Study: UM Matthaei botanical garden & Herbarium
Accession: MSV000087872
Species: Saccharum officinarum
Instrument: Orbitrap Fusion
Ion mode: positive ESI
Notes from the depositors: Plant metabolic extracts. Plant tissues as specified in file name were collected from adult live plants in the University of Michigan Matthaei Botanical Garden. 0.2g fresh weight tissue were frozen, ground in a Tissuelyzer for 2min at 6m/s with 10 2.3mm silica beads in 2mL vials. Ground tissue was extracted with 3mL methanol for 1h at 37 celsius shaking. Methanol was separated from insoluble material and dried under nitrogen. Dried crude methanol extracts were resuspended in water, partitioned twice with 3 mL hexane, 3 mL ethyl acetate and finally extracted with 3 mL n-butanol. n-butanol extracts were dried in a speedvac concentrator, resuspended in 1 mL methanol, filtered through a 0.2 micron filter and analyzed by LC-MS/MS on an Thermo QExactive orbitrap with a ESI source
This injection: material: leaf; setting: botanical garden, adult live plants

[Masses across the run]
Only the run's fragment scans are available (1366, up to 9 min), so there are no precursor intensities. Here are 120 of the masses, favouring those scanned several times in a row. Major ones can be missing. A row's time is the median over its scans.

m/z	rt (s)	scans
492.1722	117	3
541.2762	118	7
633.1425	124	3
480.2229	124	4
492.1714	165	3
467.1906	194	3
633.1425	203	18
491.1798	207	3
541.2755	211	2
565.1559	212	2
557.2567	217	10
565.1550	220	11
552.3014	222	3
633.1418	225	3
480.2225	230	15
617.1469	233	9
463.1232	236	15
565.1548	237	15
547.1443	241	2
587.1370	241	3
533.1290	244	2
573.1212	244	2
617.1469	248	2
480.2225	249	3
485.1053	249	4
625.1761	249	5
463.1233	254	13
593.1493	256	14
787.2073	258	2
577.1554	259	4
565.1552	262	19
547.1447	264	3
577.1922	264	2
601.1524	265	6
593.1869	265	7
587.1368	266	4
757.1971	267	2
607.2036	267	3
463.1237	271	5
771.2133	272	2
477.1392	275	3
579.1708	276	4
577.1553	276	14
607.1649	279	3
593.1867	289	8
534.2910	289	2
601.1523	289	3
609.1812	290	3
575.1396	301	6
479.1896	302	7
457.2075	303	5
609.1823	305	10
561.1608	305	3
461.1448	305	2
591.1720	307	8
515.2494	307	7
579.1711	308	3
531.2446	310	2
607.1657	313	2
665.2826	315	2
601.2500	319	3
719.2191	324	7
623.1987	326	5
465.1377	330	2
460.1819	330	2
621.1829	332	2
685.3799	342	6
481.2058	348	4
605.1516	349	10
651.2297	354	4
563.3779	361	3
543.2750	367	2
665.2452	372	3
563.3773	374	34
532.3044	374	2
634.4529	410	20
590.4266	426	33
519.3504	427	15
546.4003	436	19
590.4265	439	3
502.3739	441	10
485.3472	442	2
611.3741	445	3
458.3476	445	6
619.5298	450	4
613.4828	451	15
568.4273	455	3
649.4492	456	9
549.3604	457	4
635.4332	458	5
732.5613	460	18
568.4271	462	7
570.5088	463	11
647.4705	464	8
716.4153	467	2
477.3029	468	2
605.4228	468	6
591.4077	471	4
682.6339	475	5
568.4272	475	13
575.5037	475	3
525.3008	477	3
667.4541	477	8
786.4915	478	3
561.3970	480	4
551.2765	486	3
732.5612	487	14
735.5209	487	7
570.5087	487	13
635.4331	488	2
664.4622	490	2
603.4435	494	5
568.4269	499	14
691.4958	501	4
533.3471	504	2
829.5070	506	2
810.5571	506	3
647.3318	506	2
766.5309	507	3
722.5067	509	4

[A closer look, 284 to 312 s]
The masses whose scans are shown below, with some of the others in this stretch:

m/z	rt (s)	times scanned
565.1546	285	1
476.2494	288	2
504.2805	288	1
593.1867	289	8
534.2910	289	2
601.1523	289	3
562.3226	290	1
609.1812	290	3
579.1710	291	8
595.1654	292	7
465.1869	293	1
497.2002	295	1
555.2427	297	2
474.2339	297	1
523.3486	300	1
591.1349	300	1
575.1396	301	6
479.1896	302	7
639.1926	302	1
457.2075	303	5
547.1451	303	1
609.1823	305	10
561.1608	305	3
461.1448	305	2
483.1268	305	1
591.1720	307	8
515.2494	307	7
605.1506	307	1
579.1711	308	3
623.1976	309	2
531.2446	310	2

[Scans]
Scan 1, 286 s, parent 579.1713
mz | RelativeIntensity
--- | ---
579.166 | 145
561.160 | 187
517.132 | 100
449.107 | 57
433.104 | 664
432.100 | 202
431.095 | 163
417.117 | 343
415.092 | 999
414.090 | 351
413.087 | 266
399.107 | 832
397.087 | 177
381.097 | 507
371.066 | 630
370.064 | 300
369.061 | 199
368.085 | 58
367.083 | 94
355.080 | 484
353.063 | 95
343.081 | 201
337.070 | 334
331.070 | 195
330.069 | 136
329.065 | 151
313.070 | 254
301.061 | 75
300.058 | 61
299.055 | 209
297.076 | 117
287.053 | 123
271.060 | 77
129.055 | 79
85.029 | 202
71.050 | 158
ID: Tentative composition C27H31O14+. Estimated probability 0.58.
Candidates for C27H30O14 [M+H]+, with the chance of each: Farobin a, CC1OC(c2c(OC3OC(CO)C(O)C(O)C3O)cc3oc(-c4ccc(O)c(O)c4)cc(=O)c3c2O)CC(O)C1O, p=10%; Farobin b, CC1OC(c2c(O)cc3oc(-c4ccc(OC5OC(CO)C(O)C(O)C5O)c(O)c4)cc(=O)c3c2O)CC(O)C1O, p=5%; CC1OC(c2c(OC3OC(CO)C(O)C(O)C3O)cc3oc(-c4ccc(O)cc4)cc(=O)c3c2O)C(O)C(O)C1O, p=5%; COc1cc2oc(-c3ccc(O)cc3)cc(=O)c2c(O)c1C1OCC(O)C(O)C1OC1OC(CO)C(O)C(O)C1O, p=4%; none of these, p=76%
Peak formulas, by exact mass: 579.166 = C27H31O14+ precursor; 561.160 = C27H29O13+ (loss of H2O); 517.132 = C25H25O12+ (loss of C2H6O2); 449.107 = C21H21O11+ (loss of C6H10O3); 417.117 = C21H21O9+ (loss of C6H10O5); 413.087 = C21H17O9+ (loss of C6H14O5); 399.107 = C21H19O8+ (loss of C6H12O6); 381.097 = C21H17O7+ (loss of C6H14O7); 369.061 = C19H13O8+; 367.083 = C20H15O7+; 355.080 = C19H15O7+; 343.081 = C18H15O7+; 337.070 = C19H13O6+; 329.065 = C17H13O7+; 313.070 = C17H13O6+; 299.055 = C16H11O6+; 297.076 = C17H13O5+; 271.060 = C15H11O5+; 129.055 = C6H9O3+; 85.029 = C4H5O2+; 71.050 = C4H7O+

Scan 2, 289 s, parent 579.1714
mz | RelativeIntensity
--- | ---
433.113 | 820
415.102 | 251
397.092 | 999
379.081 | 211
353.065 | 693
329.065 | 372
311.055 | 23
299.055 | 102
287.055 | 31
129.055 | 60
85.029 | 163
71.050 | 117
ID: [M+H]+ of C27H30O14; a weak lead is CC1OC(OC2C(c3c(O)cc4oc(-c5ccc(O)c(O)c5)cc(=O)c4c3O)OC(C)C(O)C2O)C(O)C(O)C1O or something close to it. Estimated probability 0.52. Likely class: Flavonoids.
Candidates for C27H30O14 [M+H]+, with the chance of each: CC1OC(OC2C(c3c(O)cc4oc(-c5ccc(O)c(O)c5)cc(=O)c4c3O)OC(C)C(O)C2O)C(O)C(O)C1O, p=24%; none of these, p=76%
Peak formulas, by exact mass: 433.113 = C21H21O10+ (loss of C6H10O4); 415.102 = C21H19O9+ (loss of C6H12O5); 397.092 = C21H17O8+ (loss of C6H14O6); 353.065 = C19H13O7+; 329.065 = C17H13O7+; 299.055 = C16H11O6+; 129.055 = C6H9O3+; 85.029 = C4H5O2+; 71.050 = C4H7O+

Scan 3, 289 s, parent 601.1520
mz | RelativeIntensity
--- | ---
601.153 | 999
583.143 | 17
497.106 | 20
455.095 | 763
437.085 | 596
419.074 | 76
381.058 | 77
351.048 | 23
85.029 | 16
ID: Elutes with scan 2, and the two masses fit one molecule, C27H30O14, as [M+H]+ there and [M+Na]+ here. Going by this scan only: Formula C27H30O14, ion [M+Na]+. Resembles isovitexin 2''-O-rhamnoside (CC1OC(OC2C(c3c(O)cc4oc(-c5ccc(O)cc5)cc(=O)c4c3O)OC(CO)C(O)C2O)C(O)C(O)C1O) but not peak for peak; possibly an isomer.
Peak formulas, by exact mass: 601.153 = C27H30NaO14+ precursor; 583.143 = C27H28NaO13+ (loss of H2O); 455.095 = C21H20NaO10+ (loss of C6H10O4); 437.085 = C21H18NaO9+ (loss of C6H12O5); 419.074 = C21H16NaO8+ (loss of C6H14O6); 85.029 = C4H5O2+

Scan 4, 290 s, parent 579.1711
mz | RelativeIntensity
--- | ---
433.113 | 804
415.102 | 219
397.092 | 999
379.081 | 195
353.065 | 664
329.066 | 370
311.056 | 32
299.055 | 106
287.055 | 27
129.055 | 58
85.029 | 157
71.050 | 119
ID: [M+H]+ of C27H30O14; a weak lead is CC1OC(OC2C(c3c(O)cc4oc(-c5ccc(O)c(O)c5)cc(=O)c4c3O)OC(C)C(O)C2O)C(O)C(O)C1O or something close to it. Estimated probability 0.52.
Candidates for C27H30O14 [M+H]+, with the chance of each: CC1OC(OC2C(c3c(O)cc4oc(-c5ccc(O)c(O)c5)cc(=O)c4c3O)OC(C)C(O)C2O)C(O)C(O)C1O, p=24%; none of these, p=76%
Peak formulas, by exact mass: 433.113 = C21H21O10+ (loss of C6H10O4); 415.102 = C21H19O9+ (loss of C6H12O5); 397.092 = C21H17O8+ (loss of C6H14O6); 353.065 = C19H13O7+; 329.066 = C17H13O7+; 299.055 = C16H11O6+; 129.055 = C6H9O3+; 85.029 = C4H5O2+; 71.050 = C4H7O+

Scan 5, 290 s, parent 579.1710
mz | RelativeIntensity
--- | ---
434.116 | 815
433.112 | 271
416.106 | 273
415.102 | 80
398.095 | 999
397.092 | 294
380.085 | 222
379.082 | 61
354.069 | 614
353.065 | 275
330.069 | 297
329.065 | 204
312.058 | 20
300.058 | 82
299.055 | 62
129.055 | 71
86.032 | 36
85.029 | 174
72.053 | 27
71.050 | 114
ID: Likely formula C27H30O14 ([M+H]+, ion C27H31O14+). Some main peaks are unassigned, so the spectrum may be mixed.

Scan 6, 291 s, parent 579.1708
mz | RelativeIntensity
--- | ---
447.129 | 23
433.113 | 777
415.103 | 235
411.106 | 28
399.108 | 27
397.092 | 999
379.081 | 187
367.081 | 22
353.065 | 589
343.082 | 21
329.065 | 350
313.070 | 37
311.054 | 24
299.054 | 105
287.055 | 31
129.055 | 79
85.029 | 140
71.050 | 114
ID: [M+H]+ of C27H30O14; a weak lead is CC1OC(OC2C(c3c(O)cc4oc(-c5ccc(O)c(O)c5)cc(=O)c4c3O)OC(C)C(O)C2O)C(O)C(O)C1O or something close to it. Estimated probability 0.52.
Candidates for C27H30O14 [M+H]+, with the chance of each: CC1OC(OC2C(c3c(O)cc4oc(-c5ccc(O)c(O)c5)cc(=O)c4c3O)OC(C)C(O)C2O)C(O)C(O)C1O, p=24%; none of these, p=76%
Peak formulas, by exact mass: 433.113 = C21H21O10+ (loss of C6H10O4); 415.103 = C21H19O9+ (loss of C6H12O5); 397.092 = C21H17O8+ (loss of C6H14O6); 353.065 = C19H13O7+; 329.065 = C17H13O7+; 299.054 = C16H11O6+; 129.055 = C6H9O3+; 85.029 = C4H5O2+; 71.050 = C4H7O+

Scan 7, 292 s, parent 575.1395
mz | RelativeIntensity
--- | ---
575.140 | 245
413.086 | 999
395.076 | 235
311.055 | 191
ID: Composition C27H27O14+; not identified further. Estimated probability 0.92.
Peak formulas, by exact mass: 575.140 = C27H27O14+ precursor; 413.086 = C21H17O9+ (loss of C6H10O5); 395.076 = C21H15O8+ (loss of C6H12O6); 311.055 = C17H11O6+

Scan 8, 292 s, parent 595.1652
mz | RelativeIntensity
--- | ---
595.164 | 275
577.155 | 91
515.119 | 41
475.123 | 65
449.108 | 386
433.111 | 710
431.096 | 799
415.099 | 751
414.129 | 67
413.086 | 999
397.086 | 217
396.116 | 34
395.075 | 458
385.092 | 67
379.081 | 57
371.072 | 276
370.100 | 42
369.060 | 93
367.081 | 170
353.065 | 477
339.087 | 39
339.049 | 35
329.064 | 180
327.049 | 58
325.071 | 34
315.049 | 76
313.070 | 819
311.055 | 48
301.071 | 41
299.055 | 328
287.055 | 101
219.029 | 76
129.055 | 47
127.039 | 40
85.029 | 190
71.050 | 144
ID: Composition C27H31O15+; not identified further. Estimated probability 1.00.
Peak formulas, by exact mass: 595.164 = C27H31O15+ precursor; 577.155 = C27H29O14+ (loss of H2O); 515.119 = C25H23O12+; 475.123 = C23H23O11+ (loss of C4H8O4); 449.108 = C21H21O11+ (loss of C6H10O4); 431.096 = C21H19O10+ (loss of C6H12O5); 413.086 = C21H17O9+ (loss of C6H14O6); 385.092 = C20H17O8+; 369.060 = C19H13O8+; 367.081 = C20H15O7+; 353.065 = C19H13O7+; 327.049 = C17H11O7+; 315.049 = C16H11O7+; 313.070 = C17H13O6+; 311.055 = C17H11O6+; 301.071 = C16H13O6+; 299.055 = C16H11O6+; 287.055 = C15H11O6+; 219.029 = C11H7O5+; 129.055 = C6H9O3+; 85.029 = C4H5O2+; 71.050 = C4H7O+

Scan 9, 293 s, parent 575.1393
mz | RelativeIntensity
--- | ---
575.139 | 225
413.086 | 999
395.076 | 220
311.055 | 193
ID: Composition C27H27O14+; not identified further. Estimated probability 0.92.
Peak formulas, by exact mass: 575.139 = C27H27O14+ precursor; 413.086 = C21H17O9+ (loss of C6H10O5); 395.076 = C21H15O8+ (loss of C6H12O6); 311.055 = C17H11O6+

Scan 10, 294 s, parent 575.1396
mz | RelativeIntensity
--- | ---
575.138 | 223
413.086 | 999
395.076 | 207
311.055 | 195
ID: Composition C27H27O14+; not identified further. Estimated probability 0.92.
Peak formulas, by exact mass: 575.138 = C27H27O14+ precursor; 413.086 = C21H17O9+ (loss of C6H10O5); 395.076 = C21H15O8+ (loss of C6H12O6); 311.055 = C17H11O6+

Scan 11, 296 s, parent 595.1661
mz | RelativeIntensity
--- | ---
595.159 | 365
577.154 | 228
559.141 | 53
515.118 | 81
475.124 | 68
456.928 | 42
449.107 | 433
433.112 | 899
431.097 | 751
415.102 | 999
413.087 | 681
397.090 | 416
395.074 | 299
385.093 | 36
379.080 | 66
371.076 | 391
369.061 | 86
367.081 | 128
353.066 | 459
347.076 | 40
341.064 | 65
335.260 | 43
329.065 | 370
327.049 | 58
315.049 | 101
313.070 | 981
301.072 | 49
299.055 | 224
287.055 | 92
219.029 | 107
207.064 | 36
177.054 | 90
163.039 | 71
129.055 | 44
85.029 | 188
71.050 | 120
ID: Composition C27H31O15+; not identified further. Estimated probability 1.00.
Peak formulas, by exact mass: 595.159 = C27H31O15+ precursor; 577.154 = C27H29O14+ (loss of H2O); 515.118 = C25H23O12+; 475.124 = C23H23O11+ (loss of C4H8O4); 449.107 = C21H21O11+ (loss of C6H10O4); 433.112 = C21H21O10+ (loss of C6H10O5); 431.097 = C21H19O10+ (loss of C6H12O5); 415.102 = C21H19O9+ (loss of C6H12O6); 413.087 = C21H17O9+ (loss of C6H14O6); 397.090 = C21H17O8+ (loss of C6H14O7); 371.076 = C19H15O8+; 369.061 = C19H13O8+; 367.081 = C20H15O7+; 353.066 = C19H13O7+; 341.064 = C18H13O7+; 329.065 = C17H13O7+; 327.049 = C17H11O7+; 315.049 = C16H11O7+; 313.070 = C17H13O6+; 301.072 = C16H13O6+; 299.055 = C16H11O6+; 287.055 = C15H11O6+; 219.029 = C11H7O5+; 177.054 = C10H9O3+; 163.039 = C9H7O3+; 129.055 = C6H9O3+; 85.029 = C4H5O2+; 71.050 = C4H7O+

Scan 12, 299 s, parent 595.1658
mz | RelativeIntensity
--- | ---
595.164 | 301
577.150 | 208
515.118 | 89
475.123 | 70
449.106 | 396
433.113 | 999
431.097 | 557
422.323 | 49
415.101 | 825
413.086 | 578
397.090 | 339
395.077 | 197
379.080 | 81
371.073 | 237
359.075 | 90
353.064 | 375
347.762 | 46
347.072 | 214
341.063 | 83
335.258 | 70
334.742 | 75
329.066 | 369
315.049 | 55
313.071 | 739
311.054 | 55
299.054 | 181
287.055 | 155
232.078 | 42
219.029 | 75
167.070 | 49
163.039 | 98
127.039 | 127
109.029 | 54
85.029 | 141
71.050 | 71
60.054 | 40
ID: Composition C27H31O15+; not identified further. Estimated probability 1.00.
Peak formulas, by exact mass: 595.164 = C27H31O15+ precursor; 515.118 = C25H23O12+; 475.123 = C23H23O11+ (loss of C4H8O4); 449.106 = C21H21O11+ (loss of C6H10O4); 433.113 = C21H21O10+ (loss of C6H10O5); 431.097 = C21H19O10+ (loss of C6H12O5); 415.101 = C21H19O9+ (loss of C6H12O6); 413.086 = C21H17O9+ (loss of C6H14O6); 397.090 = C21H17O8+ (loss of C6H14O7); 359.075 = C18H15O8+; 353.064 = C19H13O7+; 329.066 = C17H13O7+; 315.049 = C16H11O7+; 313.071 = C17H13O6+; 311.054 = C17H11O6+; 299.054 = C16H11O6+; 287.055 = C15H11O6+; 219.029 = C11H7O5+; 167.070 = C9H11O3+; 163.039 = C9H7O3+; 127.039 = C6H7O3+; 109.029 = C6H5O2+; 85.029 = C4H5O2+; 71.050 = C4H7O+

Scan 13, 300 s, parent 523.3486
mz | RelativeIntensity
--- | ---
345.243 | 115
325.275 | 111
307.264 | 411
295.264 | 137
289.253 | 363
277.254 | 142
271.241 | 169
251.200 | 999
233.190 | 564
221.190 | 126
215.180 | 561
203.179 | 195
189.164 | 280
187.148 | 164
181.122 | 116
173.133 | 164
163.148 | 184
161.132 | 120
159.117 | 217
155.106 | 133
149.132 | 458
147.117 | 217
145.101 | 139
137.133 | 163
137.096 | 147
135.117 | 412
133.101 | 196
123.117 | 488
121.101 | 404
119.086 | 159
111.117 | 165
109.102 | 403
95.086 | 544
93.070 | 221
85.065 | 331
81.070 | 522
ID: Low-mass fragments fit 173.133 C13H17+, 163.148 C12H19+, 161.132 C12H17+, 159.117 C12H15+, 149.132 C11H17+, 147.117 C11H15+, 145.101 C11H13+, 137.133 C10H17+, 137.096 C9H13O+, 135.117 C10H15+, 133.101 C10H13+, 123.117 C9H15+, 121.101 C9H13+, 119.086 C9H11+, 111.117 C8H15+, 109.102 C8H13+, 95.086 C7H11+, 93.070 C7H9+, 85.065 C5H9O+, 81.070 C6H9+. Candidate ion formulas, none certain: C27H47N4O6+, score 0.22. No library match.

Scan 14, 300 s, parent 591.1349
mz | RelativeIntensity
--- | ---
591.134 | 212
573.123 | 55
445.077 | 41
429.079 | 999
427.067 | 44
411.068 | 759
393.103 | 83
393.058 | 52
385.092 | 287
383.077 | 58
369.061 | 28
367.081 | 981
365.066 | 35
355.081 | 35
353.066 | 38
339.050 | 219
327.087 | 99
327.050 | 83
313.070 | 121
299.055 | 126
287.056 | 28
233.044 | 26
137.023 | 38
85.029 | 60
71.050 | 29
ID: Composition C27H27O15+; not identified further. A better scan would help confirm this.

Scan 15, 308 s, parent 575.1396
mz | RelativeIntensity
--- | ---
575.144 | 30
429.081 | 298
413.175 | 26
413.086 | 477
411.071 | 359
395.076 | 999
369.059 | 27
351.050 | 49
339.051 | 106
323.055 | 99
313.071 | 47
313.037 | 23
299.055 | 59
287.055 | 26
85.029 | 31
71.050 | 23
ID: Tentative composition C27H27O14+. Estimated probability 0.83.
Peak formulas, by exact mass: 575.144 = C27H27O14+ precursor; 429.081 = C21H17O10+ (loss of C6H10O4); 413.086 = C21H17O9+ (loss of C6H10O5); 411.071 = C21H15O9+ (loss of C6H12O5); 395.076 = C21H15O8+ (loss of C6H12O6); 351.050 = C19H11O7+; 339.051 = C18H11O7+; 323.055 = C18H11O6+; 313.071 = C17H13O6+; 299.055 = C16H11O6+

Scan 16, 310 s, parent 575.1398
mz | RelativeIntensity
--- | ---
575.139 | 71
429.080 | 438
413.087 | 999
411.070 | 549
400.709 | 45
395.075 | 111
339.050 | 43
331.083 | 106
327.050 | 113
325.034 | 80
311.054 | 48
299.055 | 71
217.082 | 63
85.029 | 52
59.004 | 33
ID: Tentative composition C27H27O14+. Estimated probability 0.67.
Peak formulas, by exact mass: 575.139 = C27H27O14+ precursor; 429.080 = C21H17O10+ (loss of C6H10O4); 413.087 = C21H17O9+ (loss of C6H10O5); 411.070 = C21H15O9+ (loss of C6H12O5); 395.075 = C21H15O8+ (loss of C6H12O6); 339.050 = C18H11O7+; 331.083 = C17H15O7+; 327.050 = C17H11O7+; 325.034 = C17H9O7+; 311.054 = C17H11O6+; 299.055 = C16H11O6+; 85.029 = C4H5O2+

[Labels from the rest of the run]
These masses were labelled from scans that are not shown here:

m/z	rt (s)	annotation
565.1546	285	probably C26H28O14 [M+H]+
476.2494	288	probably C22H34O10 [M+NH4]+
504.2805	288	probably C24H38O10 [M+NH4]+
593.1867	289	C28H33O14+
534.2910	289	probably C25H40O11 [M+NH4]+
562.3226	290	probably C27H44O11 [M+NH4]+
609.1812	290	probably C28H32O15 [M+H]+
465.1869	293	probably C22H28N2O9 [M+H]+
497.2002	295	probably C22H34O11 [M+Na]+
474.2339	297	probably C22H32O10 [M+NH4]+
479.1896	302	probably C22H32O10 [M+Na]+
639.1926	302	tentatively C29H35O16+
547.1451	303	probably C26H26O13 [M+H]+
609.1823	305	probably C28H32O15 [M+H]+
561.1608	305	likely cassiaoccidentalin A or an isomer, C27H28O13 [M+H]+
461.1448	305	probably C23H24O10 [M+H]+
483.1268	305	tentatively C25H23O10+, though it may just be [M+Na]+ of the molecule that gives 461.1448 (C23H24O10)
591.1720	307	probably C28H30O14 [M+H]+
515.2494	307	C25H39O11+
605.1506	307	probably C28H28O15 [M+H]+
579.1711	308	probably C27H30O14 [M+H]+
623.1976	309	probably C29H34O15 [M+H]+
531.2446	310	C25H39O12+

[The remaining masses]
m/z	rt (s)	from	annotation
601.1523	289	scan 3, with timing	tentatively isovitexin 2''-O-rhamnoside or an isomer, C27H30O14 [M+Na]+, though it may just be [M+Na]+ of the molecule that gives 579.1710 (C27H30O14)
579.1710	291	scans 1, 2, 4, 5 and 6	tentatively CC1OC(OC2C(c3c(O)cc4oc(-c5ccc(O)c(O)c5)cc(=O)c4c3O)OC(C)C(O)C2O)C(O)C(O)C1O or an isomer, C27H30O14 [M+H]+
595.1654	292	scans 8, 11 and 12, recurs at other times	C27H31O15+ (perhaps background, or a peak's tail)
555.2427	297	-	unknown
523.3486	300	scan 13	unknown
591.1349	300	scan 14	probably C27H27O15+
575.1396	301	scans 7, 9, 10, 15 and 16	C27H27O14+
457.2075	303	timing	probably [M+H]+ of the molecule that gives 479.1896 (C22H32O10)

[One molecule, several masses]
- At 302 s, 2 masses probably come from one molecule, C22H32O10: 479.1896 [M+Na]+ and 457.2075 [M+H]+.